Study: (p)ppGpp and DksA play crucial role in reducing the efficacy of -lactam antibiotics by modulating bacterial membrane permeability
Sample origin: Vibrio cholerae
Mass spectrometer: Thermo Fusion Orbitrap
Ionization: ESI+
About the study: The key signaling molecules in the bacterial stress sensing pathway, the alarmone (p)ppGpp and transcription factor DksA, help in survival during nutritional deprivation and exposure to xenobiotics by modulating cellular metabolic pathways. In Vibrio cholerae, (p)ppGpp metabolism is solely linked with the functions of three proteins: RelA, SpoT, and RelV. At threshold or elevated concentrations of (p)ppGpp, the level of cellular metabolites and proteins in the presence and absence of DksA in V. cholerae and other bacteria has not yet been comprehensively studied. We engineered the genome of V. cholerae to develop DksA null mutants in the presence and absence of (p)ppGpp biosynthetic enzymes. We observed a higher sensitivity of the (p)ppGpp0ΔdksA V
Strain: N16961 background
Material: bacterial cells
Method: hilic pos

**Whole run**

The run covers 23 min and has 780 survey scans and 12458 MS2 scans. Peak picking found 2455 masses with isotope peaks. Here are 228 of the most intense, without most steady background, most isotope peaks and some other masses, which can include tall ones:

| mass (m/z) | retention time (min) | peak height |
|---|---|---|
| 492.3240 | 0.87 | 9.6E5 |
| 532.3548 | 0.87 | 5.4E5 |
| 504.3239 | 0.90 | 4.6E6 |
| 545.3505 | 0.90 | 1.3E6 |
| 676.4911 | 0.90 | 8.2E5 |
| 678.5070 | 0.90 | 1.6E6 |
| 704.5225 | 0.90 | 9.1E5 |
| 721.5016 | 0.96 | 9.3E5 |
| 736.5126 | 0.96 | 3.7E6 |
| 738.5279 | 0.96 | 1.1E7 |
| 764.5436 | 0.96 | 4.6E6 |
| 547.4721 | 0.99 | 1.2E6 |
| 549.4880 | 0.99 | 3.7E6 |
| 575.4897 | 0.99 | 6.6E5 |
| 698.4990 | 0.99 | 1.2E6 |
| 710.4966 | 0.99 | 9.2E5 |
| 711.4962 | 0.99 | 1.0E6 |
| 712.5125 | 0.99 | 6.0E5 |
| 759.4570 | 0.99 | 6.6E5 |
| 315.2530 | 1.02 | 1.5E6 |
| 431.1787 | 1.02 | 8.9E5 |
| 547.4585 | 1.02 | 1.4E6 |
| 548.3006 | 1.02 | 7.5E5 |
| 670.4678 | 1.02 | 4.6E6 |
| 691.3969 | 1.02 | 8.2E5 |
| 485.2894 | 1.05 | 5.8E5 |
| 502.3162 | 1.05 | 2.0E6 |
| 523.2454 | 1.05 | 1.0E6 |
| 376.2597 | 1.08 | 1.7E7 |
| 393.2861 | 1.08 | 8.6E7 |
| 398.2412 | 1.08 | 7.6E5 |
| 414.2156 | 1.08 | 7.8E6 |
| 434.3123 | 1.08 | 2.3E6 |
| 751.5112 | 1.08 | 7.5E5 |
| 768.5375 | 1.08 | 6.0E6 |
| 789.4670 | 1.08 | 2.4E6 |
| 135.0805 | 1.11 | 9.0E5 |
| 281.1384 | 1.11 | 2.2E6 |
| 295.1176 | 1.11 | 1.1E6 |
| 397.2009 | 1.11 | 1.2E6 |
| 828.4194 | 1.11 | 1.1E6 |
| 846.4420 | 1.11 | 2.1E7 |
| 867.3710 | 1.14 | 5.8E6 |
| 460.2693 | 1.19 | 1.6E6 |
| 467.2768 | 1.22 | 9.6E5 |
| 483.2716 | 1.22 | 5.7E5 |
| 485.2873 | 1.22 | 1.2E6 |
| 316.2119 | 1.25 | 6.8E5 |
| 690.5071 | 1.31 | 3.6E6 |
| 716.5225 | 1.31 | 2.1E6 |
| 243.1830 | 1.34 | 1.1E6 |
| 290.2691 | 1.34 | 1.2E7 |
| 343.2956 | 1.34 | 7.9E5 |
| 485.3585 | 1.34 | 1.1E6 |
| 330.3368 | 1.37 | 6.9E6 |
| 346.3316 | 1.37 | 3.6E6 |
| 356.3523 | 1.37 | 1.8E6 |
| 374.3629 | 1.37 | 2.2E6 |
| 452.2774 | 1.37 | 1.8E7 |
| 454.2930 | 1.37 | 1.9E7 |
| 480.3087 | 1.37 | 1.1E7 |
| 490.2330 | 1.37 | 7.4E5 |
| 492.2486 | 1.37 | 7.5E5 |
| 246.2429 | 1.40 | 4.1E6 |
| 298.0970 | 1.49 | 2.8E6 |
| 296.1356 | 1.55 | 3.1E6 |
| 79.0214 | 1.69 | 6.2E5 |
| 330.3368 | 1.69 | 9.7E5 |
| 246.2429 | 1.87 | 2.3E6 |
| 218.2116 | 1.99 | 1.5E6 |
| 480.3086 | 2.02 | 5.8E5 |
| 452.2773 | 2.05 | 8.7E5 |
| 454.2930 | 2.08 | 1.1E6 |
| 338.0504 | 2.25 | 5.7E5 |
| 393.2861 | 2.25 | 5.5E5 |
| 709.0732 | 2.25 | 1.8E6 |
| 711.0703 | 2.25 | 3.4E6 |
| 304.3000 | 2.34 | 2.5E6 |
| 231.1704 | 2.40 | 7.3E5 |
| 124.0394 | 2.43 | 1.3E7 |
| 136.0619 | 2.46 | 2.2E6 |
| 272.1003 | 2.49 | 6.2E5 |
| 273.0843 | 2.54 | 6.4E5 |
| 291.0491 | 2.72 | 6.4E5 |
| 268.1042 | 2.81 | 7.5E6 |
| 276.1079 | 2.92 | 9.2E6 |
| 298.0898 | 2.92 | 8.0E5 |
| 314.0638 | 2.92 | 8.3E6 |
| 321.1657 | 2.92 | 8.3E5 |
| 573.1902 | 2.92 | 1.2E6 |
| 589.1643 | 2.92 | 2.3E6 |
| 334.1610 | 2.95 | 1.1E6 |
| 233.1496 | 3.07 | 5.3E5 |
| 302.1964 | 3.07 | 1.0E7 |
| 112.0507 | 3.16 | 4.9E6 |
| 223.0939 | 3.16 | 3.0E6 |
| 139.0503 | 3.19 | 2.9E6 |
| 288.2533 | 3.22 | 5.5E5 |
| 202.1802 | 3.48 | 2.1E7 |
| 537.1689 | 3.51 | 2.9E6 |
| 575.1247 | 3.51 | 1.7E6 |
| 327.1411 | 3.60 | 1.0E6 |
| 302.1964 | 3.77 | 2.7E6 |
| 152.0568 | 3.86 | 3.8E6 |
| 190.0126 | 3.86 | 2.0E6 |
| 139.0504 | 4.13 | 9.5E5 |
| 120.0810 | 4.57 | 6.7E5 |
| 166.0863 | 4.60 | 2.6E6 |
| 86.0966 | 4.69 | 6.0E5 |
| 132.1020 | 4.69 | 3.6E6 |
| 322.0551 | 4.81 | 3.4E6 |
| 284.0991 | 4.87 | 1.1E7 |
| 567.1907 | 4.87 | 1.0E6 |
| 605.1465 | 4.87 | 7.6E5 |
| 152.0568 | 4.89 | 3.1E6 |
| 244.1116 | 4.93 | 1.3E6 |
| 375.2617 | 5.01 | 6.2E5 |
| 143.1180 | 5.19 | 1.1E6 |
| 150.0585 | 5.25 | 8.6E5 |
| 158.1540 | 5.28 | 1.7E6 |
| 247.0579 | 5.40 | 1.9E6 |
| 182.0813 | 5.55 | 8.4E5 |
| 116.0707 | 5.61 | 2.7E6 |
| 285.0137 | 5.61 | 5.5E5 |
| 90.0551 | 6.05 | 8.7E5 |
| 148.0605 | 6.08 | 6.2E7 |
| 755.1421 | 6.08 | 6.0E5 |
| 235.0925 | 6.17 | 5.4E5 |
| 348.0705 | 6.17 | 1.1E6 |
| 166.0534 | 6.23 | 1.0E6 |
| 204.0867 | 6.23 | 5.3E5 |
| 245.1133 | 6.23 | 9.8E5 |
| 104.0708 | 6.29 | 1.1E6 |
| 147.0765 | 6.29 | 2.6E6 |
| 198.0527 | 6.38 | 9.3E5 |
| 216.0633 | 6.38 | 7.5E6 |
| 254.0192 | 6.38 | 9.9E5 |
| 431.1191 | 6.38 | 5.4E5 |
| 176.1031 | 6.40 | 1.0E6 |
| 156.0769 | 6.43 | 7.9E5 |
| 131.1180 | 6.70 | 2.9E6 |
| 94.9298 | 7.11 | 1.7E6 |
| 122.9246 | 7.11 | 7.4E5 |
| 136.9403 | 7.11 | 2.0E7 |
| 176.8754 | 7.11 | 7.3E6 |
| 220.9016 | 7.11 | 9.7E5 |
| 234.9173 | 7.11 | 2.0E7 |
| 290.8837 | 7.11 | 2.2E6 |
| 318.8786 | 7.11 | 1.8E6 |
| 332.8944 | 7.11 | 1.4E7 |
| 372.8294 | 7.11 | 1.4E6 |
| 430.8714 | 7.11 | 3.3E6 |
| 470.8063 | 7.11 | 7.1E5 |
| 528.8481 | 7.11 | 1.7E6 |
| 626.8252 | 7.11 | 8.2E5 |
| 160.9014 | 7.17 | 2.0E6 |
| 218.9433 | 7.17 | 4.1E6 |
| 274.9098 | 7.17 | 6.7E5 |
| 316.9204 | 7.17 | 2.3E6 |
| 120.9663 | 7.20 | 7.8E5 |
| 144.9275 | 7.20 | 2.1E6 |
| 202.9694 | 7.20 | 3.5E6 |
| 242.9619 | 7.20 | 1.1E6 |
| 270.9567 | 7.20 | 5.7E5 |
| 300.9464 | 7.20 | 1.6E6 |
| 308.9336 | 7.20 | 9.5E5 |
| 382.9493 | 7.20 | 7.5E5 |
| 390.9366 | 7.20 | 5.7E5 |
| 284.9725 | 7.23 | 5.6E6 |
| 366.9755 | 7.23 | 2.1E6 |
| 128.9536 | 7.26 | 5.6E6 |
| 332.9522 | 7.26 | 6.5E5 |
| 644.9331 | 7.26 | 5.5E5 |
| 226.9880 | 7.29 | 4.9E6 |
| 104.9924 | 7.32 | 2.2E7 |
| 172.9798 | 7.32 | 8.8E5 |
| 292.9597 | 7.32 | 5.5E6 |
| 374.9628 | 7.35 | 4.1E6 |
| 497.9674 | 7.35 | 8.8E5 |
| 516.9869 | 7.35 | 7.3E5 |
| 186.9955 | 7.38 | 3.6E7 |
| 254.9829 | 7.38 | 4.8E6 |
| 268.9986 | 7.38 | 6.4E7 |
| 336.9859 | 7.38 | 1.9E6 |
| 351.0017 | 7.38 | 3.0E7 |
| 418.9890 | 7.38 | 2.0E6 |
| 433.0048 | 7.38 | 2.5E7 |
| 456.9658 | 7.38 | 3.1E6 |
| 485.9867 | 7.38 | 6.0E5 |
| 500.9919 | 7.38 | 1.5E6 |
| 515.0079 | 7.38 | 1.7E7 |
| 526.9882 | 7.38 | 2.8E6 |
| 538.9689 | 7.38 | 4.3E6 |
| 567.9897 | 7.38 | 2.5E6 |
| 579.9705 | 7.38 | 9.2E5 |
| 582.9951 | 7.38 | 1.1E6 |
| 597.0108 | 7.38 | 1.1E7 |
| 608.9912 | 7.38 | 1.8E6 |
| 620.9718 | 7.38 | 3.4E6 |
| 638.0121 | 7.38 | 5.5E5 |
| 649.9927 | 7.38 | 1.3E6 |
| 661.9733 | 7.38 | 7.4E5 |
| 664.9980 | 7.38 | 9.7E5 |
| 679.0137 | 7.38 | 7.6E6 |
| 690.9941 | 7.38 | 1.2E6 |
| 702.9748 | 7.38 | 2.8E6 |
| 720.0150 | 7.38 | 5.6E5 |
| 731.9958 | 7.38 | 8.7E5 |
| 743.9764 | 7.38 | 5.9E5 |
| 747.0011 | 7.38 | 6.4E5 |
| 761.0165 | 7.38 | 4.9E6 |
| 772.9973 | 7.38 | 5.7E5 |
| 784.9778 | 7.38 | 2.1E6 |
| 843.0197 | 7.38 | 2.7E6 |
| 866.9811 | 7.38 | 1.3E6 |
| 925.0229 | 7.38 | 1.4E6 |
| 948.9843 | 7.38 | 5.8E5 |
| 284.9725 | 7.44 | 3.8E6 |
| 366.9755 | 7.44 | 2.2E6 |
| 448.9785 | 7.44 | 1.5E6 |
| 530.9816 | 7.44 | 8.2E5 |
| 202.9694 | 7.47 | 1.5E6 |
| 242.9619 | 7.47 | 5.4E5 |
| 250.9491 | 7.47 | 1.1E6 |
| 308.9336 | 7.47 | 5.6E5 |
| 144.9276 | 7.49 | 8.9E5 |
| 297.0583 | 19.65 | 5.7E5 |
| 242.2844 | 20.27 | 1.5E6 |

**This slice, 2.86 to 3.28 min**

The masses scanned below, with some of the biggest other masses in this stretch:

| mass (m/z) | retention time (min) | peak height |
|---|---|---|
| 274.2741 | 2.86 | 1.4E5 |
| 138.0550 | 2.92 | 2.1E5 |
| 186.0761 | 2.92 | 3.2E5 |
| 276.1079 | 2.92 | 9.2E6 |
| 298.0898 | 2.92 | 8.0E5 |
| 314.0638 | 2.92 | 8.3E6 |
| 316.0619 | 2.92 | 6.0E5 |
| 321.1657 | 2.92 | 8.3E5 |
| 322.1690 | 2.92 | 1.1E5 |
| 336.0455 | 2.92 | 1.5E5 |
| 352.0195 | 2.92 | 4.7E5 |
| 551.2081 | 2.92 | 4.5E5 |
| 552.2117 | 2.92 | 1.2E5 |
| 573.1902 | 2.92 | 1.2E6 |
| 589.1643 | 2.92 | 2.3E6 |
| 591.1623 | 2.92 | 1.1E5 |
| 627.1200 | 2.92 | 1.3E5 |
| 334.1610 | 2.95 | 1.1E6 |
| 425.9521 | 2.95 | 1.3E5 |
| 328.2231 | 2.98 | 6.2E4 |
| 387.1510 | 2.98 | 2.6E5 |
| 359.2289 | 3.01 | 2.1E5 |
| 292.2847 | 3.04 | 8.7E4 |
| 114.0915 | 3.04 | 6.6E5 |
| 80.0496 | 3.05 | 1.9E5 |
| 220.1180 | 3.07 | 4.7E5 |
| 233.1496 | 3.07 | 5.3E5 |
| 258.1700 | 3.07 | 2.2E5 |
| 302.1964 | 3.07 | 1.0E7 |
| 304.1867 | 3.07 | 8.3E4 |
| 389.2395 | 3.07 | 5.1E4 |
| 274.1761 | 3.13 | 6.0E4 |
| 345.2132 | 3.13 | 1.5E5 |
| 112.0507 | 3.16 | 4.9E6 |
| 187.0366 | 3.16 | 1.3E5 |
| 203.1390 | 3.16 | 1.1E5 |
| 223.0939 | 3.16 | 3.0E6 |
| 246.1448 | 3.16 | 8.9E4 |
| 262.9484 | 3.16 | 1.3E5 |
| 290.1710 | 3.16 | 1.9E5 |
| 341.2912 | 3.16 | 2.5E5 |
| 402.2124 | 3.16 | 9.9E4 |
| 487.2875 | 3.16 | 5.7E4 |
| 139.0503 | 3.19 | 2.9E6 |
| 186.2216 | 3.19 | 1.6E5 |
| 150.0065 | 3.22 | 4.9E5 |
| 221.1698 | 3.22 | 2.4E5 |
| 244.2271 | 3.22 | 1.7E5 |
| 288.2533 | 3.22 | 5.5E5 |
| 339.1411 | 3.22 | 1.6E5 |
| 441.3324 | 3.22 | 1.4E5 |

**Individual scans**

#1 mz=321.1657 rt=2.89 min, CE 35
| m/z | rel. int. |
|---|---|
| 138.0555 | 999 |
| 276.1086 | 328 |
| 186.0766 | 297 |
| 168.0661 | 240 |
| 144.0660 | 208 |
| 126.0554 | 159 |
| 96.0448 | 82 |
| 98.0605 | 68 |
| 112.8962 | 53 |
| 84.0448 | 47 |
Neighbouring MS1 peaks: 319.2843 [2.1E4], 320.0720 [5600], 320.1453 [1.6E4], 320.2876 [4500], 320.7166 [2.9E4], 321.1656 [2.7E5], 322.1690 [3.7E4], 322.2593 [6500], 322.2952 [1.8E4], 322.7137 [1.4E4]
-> Ion formula C13H25N2O7+; adduct and structure open. Class: Organooxygen compounds.
Peaks:
  84.0448 C4H6NO+
  96.0448 C5H6NO+
  98.0605 C5H8NO+
  126.0554 C6H8NO2+ loss of C7H17NO5
  138.0555 C7H8NO2+
  144.0660 C6H10NO3+ loss of C7H15NO4
  168.0661 C8H10NO3+
  186.0766 C8H12NO4+ loss of C5H13NO3
  276.1086 C11H18NO7+ loss of C2H7N

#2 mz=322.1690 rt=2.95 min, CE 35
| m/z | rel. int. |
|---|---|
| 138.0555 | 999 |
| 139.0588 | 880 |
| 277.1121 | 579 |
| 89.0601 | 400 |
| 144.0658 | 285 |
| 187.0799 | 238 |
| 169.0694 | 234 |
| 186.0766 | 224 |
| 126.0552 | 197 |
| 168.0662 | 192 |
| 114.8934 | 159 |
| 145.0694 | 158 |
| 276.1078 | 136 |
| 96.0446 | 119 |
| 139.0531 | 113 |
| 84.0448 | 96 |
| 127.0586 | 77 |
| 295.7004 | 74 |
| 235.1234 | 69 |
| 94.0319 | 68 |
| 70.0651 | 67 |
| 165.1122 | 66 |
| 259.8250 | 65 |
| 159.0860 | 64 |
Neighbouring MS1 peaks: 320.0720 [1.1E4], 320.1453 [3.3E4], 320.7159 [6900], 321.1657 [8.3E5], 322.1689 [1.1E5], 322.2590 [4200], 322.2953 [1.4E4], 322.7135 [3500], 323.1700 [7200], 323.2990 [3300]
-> Ion formula C13H25N2O7+; adduct and structure open. What was isolated is the M+1 isotope of that ion.

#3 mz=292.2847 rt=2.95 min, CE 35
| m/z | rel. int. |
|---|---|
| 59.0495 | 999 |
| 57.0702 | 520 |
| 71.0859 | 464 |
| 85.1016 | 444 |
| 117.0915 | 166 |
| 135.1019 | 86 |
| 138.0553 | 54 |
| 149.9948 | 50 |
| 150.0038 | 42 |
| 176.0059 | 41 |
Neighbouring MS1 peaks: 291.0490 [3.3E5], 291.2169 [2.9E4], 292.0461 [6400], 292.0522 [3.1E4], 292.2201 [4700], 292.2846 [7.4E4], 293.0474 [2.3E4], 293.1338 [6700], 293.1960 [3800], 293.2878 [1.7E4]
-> Ion C16H38NO3+, likely [M+NH4]+ of C16H34O3; structure open.
Peaks:
  57.0702 C4H9+
  59.0495 C3H7O+
  71.0859 C5H11+
  85.1016 C6H13+
  117.0915 C6H13O2+
  135.1019 C6H15O3+ loss of C10H23N

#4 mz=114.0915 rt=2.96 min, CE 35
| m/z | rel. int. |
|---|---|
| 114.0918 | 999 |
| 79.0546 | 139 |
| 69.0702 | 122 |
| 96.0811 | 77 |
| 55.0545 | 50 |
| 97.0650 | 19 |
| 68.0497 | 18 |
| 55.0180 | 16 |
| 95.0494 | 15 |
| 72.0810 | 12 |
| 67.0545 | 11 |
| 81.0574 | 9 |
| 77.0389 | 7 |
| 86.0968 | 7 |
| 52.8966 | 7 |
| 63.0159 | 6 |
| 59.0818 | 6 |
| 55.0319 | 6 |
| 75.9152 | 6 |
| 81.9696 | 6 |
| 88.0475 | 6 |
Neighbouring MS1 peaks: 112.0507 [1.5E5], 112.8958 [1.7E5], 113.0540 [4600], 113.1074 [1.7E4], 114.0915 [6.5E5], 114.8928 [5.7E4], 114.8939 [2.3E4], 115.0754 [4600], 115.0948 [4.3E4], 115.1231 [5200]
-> Ion formula C6H12NO+; adduct and structure open.
Peaks:
  55.0180 C3H3O+ loss of C3H9N
  55.0545 C4H7+ loss of C2H5NO
  67.0545 C5H7+ loss of CH5NO
  68.0497 C4H6N+ loss of C2H6O
  69.0702 C5H9+ loss of CH3NO
  72.0810 C4H10N+ loss of C2H2O
  79.0546 C6H7+ loss of H2O + NH3
  86.0968 C5H12N+ loss of CO
  96.0811 C6H10N+ loss of H2O
  97.0650 C6H9O+ loss of NH3
  114.0918 C6H12NO+ (precursor)

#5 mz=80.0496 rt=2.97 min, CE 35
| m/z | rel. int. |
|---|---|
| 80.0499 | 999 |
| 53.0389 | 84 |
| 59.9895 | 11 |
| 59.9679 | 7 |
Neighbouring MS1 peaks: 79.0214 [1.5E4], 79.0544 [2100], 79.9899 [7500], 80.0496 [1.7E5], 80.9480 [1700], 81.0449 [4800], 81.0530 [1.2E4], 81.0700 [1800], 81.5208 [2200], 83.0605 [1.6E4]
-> Ion formula C5H6N+; adduct and structure open. May be an in-source fragment.
Peaks:
  53.0389 C4H5+ loss of HCN
  80.0499 C5H6N+ (precursor)

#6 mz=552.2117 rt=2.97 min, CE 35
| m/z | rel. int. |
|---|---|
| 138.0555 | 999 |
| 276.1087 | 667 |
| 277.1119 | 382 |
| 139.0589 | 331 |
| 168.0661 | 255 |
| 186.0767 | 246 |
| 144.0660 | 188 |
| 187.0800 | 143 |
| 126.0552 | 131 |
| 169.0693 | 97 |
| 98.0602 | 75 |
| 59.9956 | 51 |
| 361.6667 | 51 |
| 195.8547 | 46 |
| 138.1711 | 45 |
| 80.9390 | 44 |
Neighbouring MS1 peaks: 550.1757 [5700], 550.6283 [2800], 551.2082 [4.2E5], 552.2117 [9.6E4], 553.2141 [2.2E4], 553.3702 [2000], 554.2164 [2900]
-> Ion formula C22H35N2O14+; adduct and structure open. What was isolated is the M+1 isotope of that ion.

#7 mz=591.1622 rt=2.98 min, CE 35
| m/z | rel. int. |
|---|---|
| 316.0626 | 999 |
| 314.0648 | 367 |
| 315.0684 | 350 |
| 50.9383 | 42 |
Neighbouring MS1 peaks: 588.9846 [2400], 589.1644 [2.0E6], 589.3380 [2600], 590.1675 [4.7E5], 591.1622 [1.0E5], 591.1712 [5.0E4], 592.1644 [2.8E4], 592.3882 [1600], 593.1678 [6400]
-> Formula candidates: C30H27N2O11+ 0.09.

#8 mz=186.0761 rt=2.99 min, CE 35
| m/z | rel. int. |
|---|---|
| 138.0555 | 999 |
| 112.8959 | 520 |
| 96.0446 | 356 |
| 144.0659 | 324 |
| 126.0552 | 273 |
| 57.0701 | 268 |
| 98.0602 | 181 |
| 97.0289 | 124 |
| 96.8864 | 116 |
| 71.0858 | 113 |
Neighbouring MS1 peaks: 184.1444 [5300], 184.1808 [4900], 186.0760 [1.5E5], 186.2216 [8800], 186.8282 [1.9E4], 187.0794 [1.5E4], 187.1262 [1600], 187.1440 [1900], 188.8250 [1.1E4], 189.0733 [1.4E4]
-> Appears at about the same time as scan 1, which has this ion among its fragments, so it may be a piece formed before the scan. Without that clue: Ion formula C8H12NO4+; adduct and structure open.
Peaks:
  57.0701 C4H9+ loss of C4H3NO4
  71.0858 C5H11+ loss of C3HNO4
  96.0446 C5H6NO+ loss of C3H6O3
  97.0289 C5H5O2+ loss of C3H7NO2
  98.0602 C5H8NO+ loss of C3H4O3
  126.0552 C6H8NO2+ loss of C2H4O2
  138.0555 C7H8NO2+ loss of CH4O2
  144.0659 C6H10NO3+ loss of C2H2O

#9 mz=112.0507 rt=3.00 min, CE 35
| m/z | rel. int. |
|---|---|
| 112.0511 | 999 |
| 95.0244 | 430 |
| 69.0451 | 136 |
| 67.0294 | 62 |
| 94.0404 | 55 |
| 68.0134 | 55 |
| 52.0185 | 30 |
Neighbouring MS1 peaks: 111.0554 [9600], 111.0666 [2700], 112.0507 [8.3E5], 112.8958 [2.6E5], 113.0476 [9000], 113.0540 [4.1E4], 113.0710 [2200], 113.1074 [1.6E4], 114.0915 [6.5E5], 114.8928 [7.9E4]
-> C4H5N3O, seen as [M+H]+. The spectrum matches Cytosine, N=c1ccnc(O)[nH]1 (MSI level 2). Belongs to Organoheterocyclic compounds > Diazines.
Peaks:
  52.0185 C3H2N+ loss of CH4N2O
  67.0294 C3H3N2+ loss of CH3NO
  68.0134 C3H2NO+ loss of CH4N2
  69.0451 C3H5N2+ loss of HNCO
  94.0404 C4H4N3+ loss of H2O
  95.0244 C4H3N2O+ loss of NH3
  112.0511 C4H6N3O+ (precursor)

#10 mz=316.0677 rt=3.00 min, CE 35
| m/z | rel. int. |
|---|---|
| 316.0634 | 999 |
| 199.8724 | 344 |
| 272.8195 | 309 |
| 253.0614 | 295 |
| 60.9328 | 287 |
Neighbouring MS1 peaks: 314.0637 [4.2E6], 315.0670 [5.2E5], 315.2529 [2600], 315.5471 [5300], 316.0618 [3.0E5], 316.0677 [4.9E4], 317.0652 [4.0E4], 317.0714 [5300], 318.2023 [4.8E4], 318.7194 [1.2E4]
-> Likely inorganic or metal-containing ion. The spectrum may be mixed.

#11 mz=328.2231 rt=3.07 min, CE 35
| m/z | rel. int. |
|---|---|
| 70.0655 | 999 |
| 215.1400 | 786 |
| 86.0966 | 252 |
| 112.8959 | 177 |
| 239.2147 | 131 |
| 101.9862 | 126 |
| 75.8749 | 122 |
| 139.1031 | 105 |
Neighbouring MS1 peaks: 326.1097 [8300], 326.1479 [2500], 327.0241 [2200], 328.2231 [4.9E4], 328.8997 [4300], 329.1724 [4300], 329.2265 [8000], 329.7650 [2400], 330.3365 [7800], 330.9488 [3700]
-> Ion C16H30N3O4+, likely [M+H]+ of C16H29N3O4; structure open.
Candidates for C16H29N3O4 [M+H]+, with the chance of each:
  Ile-Pro-Val, CCC(C)C(N)C(=O)N1CCCC1C(=O)NC(C(=O)O)C(C)C: 13%
  something else: 87%
Peaks:
  70.0655 C4H8N+
  86.0966 C5H12N+
  215.1400 C10H19N2O3+ loss of C6H11NO

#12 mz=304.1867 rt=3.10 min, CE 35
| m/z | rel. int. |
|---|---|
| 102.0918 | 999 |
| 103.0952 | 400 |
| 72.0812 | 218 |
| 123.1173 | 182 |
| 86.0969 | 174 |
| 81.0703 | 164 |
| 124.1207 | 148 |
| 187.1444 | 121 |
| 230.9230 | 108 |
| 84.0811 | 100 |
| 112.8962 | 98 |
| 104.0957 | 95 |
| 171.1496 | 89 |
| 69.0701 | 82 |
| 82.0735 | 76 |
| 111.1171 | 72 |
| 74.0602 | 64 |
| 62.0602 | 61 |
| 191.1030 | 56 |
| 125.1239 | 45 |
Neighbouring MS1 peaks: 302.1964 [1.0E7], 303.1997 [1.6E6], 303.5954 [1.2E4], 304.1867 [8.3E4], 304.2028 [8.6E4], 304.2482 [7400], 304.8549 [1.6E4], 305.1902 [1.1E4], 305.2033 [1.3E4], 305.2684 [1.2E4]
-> Tentative composition C13H26N3O5+. The call may need more than this one scan. The spectrum may be mixed.
Candidates for C13H25N3O5 [M+H]+, with the chance of each:
  Val-Ser-Val, CC(C)C(N)C(=O)NC(CO)C(=O)NC(C(=O)O)C(C)C: 35%
  something else: 65%
Peaks:
  62.0602 C2H8NO+
  69.0701 C5H9+
  72.0812 C4H10N+
  74.0602 C3H8NO+
  81.0703 C6H9+
  84.0811 C5H10N+
  86.0969 C5H12N+
  102.0918 C5H12NO+
  111.1171 C8H15+ loss of C5H11N3O5
  123.1173 C9H15+ loss of C4H11N3O5
  171.1496 C9H19N2O+ loss of C4H7NO4
  187.1444 C9H19N2O2+ loss of C4H7NO3
  191.1030 C7H15N2O4+ loss of C6H11NO

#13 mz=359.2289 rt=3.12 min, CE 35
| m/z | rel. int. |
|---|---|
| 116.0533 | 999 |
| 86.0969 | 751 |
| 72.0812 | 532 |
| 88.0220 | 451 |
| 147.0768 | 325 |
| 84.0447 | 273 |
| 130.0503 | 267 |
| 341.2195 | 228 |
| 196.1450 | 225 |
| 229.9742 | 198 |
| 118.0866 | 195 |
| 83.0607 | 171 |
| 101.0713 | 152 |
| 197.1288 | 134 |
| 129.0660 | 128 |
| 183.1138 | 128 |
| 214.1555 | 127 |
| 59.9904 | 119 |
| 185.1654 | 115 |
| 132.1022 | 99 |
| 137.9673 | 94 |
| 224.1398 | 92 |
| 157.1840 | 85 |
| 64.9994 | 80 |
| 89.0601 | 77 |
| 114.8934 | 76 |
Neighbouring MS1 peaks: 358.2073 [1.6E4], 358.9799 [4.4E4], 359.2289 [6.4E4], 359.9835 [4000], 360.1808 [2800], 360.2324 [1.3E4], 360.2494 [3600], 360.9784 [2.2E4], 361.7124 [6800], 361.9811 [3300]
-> Ion C16H31N4O5+, likely [M+H]+ of C16H30N4O5; structure open.
Peaks:
  72.0812 C4H10N+
  83.0607 C4H7N2+
  84.0447 C4H6NO+
  86.0969 C5H12N+
  89.0601 C4H9O2+
  101.0713 C4H9N2O+
  118.0866 C5H12NO2+
  129.0660 C5H9N2O2+
  130.0503 C5H8NO3+
  132.1022 C6H14NO2+
  147.0768 C5H11N2O3+
  183.1138 C9H15N2O2+ loss of C7H16N2O3
  185.1654 C10H21N2O+ loss of C6H10N2O4
  196.1450 C10H18N3O+ loss of C6H13NO4
  197.1288 C10H17N2O2+ loss of C6H14N2O3
  214.1555 C10H20N3O2+ loss of C6H11NO3
  224.1398 C11H18N3O2+ loss of C5H13NO3
  341.2195 C16H29N4O4+ loss of H2O

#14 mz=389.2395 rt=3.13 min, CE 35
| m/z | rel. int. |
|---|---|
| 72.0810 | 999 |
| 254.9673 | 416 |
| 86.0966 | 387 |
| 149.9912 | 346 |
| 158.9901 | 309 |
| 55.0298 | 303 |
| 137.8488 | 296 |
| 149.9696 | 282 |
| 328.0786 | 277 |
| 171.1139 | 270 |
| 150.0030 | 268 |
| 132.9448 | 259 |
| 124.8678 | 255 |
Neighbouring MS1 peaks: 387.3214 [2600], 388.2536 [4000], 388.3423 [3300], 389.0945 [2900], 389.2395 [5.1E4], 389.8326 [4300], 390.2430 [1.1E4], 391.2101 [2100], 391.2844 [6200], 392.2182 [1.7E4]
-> Ion C17H33N4O6+, likely [M+H]+ of C17H32N4O6; structure open. The call may need more than this one scan.
Candidates for C17H32N4O6 [M+H]+, with the chance of each:
  CC(C)CC(NC(=O)C(NC(=O)CN)C(C)O)C(=O)NC(C(=O)O)C(C)C (in silico): 12%
  something else: 88%
Peaks:
  55.0298 C2H3N2+
  72.0810 C4H10N+
  86.0966 C5H12N+
  150.0030 C3H4NO6+
  171.1139 C8H15N2O2+

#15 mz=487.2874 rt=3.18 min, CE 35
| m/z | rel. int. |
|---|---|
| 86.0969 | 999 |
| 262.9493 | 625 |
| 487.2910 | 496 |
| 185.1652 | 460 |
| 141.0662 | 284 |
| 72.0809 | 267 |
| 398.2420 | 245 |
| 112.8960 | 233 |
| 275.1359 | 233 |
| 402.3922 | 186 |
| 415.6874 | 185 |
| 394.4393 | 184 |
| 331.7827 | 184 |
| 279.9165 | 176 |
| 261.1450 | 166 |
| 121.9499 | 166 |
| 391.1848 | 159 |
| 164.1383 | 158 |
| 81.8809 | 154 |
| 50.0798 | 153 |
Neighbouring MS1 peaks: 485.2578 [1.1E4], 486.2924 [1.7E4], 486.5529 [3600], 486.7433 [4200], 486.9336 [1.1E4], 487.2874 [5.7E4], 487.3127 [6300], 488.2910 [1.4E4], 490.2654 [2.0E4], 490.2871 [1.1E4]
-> Ion C21H39N6O7+, likely [M+H]+ of C21H38N6O7; structure open. Class: Polypeptides. A better scan would help confirm this.
Peaks:
  72.0809 C4H10N+
  86.0969 C5H12N+
  141.0662 C6H9N2O2+
  185.1652 C10H21N2O+
  261.1450 C11H21N2O5+
  275.1359 C10H19N4O5+
  398.2420 C18H32N5O5+ loss of C3H7NO2
  487.2910 C21H39N6O7+ (precursor)

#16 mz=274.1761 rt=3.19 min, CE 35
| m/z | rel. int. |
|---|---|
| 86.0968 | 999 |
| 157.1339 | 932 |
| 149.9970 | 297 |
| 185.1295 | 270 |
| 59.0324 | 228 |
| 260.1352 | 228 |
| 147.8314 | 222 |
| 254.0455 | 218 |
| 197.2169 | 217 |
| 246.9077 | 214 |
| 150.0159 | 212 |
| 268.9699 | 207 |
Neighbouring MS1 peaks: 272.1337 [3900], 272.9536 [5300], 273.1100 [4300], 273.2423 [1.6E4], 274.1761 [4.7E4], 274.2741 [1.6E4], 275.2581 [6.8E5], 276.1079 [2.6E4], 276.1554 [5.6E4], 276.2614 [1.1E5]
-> Formula candidates: C12H24N3O4+ 0.18.

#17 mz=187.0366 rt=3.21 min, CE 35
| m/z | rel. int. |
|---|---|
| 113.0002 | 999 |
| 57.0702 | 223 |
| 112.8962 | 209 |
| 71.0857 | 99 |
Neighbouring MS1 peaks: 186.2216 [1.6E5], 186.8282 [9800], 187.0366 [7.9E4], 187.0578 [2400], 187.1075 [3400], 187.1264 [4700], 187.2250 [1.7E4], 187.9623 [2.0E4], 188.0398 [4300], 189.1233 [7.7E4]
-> Formula candidates: C4H12O6P+ 0.46.

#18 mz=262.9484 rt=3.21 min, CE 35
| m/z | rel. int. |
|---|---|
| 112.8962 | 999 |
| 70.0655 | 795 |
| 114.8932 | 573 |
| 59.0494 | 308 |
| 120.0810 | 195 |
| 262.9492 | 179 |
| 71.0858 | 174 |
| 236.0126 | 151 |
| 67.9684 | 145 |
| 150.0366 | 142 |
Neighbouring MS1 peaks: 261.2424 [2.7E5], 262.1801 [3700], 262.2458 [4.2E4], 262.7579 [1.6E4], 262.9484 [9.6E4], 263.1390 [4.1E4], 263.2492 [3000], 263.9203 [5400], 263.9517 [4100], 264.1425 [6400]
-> Not annotated. The spectrum may be mixed.

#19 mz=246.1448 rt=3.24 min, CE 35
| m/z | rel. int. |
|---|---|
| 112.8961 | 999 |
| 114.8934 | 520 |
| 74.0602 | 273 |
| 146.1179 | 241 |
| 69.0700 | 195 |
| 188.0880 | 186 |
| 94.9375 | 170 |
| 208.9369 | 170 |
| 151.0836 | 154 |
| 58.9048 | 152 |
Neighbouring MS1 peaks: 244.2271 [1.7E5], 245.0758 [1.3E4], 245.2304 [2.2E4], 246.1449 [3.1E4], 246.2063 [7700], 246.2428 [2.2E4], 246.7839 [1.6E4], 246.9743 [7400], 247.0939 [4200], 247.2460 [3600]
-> Tentative composition C10H20N3O4+. A better scan would help confirm this. Much of the strong signal is not assigned to this ion. The spectrum may be mixed.

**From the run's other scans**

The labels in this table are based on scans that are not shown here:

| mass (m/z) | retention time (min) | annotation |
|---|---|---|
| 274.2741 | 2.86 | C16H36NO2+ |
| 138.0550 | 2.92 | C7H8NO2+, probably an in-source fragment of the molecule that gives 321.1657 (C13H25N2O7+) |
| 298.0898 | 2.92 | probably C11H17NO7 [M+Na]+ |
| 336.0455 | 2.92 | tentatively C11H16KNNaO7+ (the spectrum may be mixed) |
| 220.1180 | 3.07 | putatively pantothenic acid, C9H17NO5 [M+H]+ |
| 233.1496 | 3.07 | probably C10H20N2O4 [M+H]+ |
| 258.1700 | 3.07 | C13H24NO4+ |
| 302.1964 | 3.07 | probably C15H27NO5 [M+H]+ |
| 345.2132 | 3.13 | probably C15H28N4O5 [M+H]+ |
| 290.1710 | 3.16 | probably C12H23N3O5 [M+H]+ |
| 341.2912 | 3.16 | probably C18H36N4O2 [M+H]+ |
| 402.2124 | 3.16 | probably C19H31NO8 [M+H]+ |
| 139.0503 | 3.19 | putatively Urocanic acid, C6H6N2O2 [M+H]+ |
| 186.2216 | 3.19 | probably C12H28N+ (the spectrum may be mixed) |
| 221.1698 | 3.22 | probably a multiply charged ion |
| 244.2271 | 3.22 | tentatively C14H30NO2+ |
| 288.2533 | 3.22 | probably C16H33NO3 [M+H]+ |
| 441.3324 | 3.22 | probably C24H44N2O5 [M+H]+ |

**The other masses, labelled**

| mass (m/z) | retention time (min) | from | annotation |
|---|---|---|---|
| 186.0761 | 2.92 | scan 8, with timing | C8H12NO4+, probably an in-source fragment of the molecule that gives 321.1657 (C13H25N2O7+) |
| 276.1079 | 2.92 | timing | probably [M+H]+ of the molecule that gives 298.0898 (C11H17NO7) |
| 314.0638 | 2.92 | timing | probably [M+K]+ of the molecule that gives 298.0898 (C11H17NO7) |
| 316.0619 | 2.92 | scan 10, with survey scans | probably an isotope peak of 314.0638 |
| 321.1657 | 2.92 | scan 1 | C13H25N2O7+ |
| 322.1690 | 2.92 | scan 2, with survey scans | probably an isotope peak of 321.1657 |
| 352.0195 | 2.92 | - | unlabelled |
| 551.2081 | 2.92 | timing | probably [2M+H]+ of the molecule that gives 298.0898 (C11H17NO7) |
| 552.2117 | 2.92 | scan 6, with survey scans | probably an isotope peak of 551.2081 |
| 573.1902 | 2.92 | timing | probably [2M+Na]+ of the molecule that gives 298.0898 (C11H17NO7) |
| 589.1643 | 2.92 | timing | probably [2M+K]+ of the molecule that gives 298.0898 (C11H17NO7) |
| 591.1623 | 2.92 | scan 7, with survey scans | probably an isotope peak of 589.1643 |
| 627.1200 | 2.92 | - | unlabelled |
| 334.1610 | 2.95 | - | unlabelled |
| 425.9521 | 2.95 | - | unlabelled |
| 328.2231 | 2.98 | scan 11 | probably C16H29N3O4 [M+H]+ |
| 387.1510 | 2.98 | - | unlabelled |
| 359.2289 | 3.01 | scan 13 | probably C16H30N4O5 [M+H]+ |
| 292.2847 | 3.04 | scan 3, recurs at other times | probably C16H34O3 [M+NH4]+ (perhaps background, or a peak's tail) |
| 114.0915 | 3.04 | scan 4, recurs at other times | C6H12NO+ (perhaps background, or a peak's tail) |
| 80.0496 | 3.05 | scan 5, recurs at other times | C5H6N+ (perhaps background, or a peak's tail) |
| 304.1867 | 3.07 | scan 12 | tentatively C13H26N3O5+ (the spectrum may be mixed) |
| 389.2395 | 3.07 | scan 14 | probably C17H32N4O6 [M+H]+ |
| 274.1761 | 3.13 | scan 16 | unlabelled |
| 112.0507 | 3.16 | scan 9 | putatively Cytosine, C4H5N3O [M+H]+ |
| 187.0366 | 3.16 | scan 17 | unlabelled |
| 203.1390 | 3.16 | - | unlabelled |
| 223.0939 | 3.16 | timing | probably [2M+H]+ of the molecule that gives 112.0507 (putatively Cytosine) |
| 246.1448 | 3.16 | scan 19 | tentatively C10H20N3O4+ (the spectrum may be mixed) |
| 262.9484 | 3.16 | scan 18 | unlabelled |
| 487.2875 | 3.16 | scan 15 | probably C21H38N6O7 [M+H]+ |
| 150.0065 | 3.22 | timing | probably [M+K]+ of the molecule that gives 112.0507 (putatively Cytosine) |
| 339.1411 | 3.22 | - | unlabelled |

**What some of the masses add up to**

- At 2.92 min, 6 masses probably come from one molecule, C11H17NO7: 298.0898 [M+Na]+, 276.1079 [M+H]+, 314.0638 [M+K]+, 551.2081 [2M+H]+, 573.1902 [2M+Na]+ and 589.1643 [2M+K]+.
- At 3.16 min, 3 masses probably come from one molecule, putatively Cytosine (C4H5N3O): 112.0507 [M+H]+, 150.0065 [M+K]+ and 223.0939 [2M+H]+.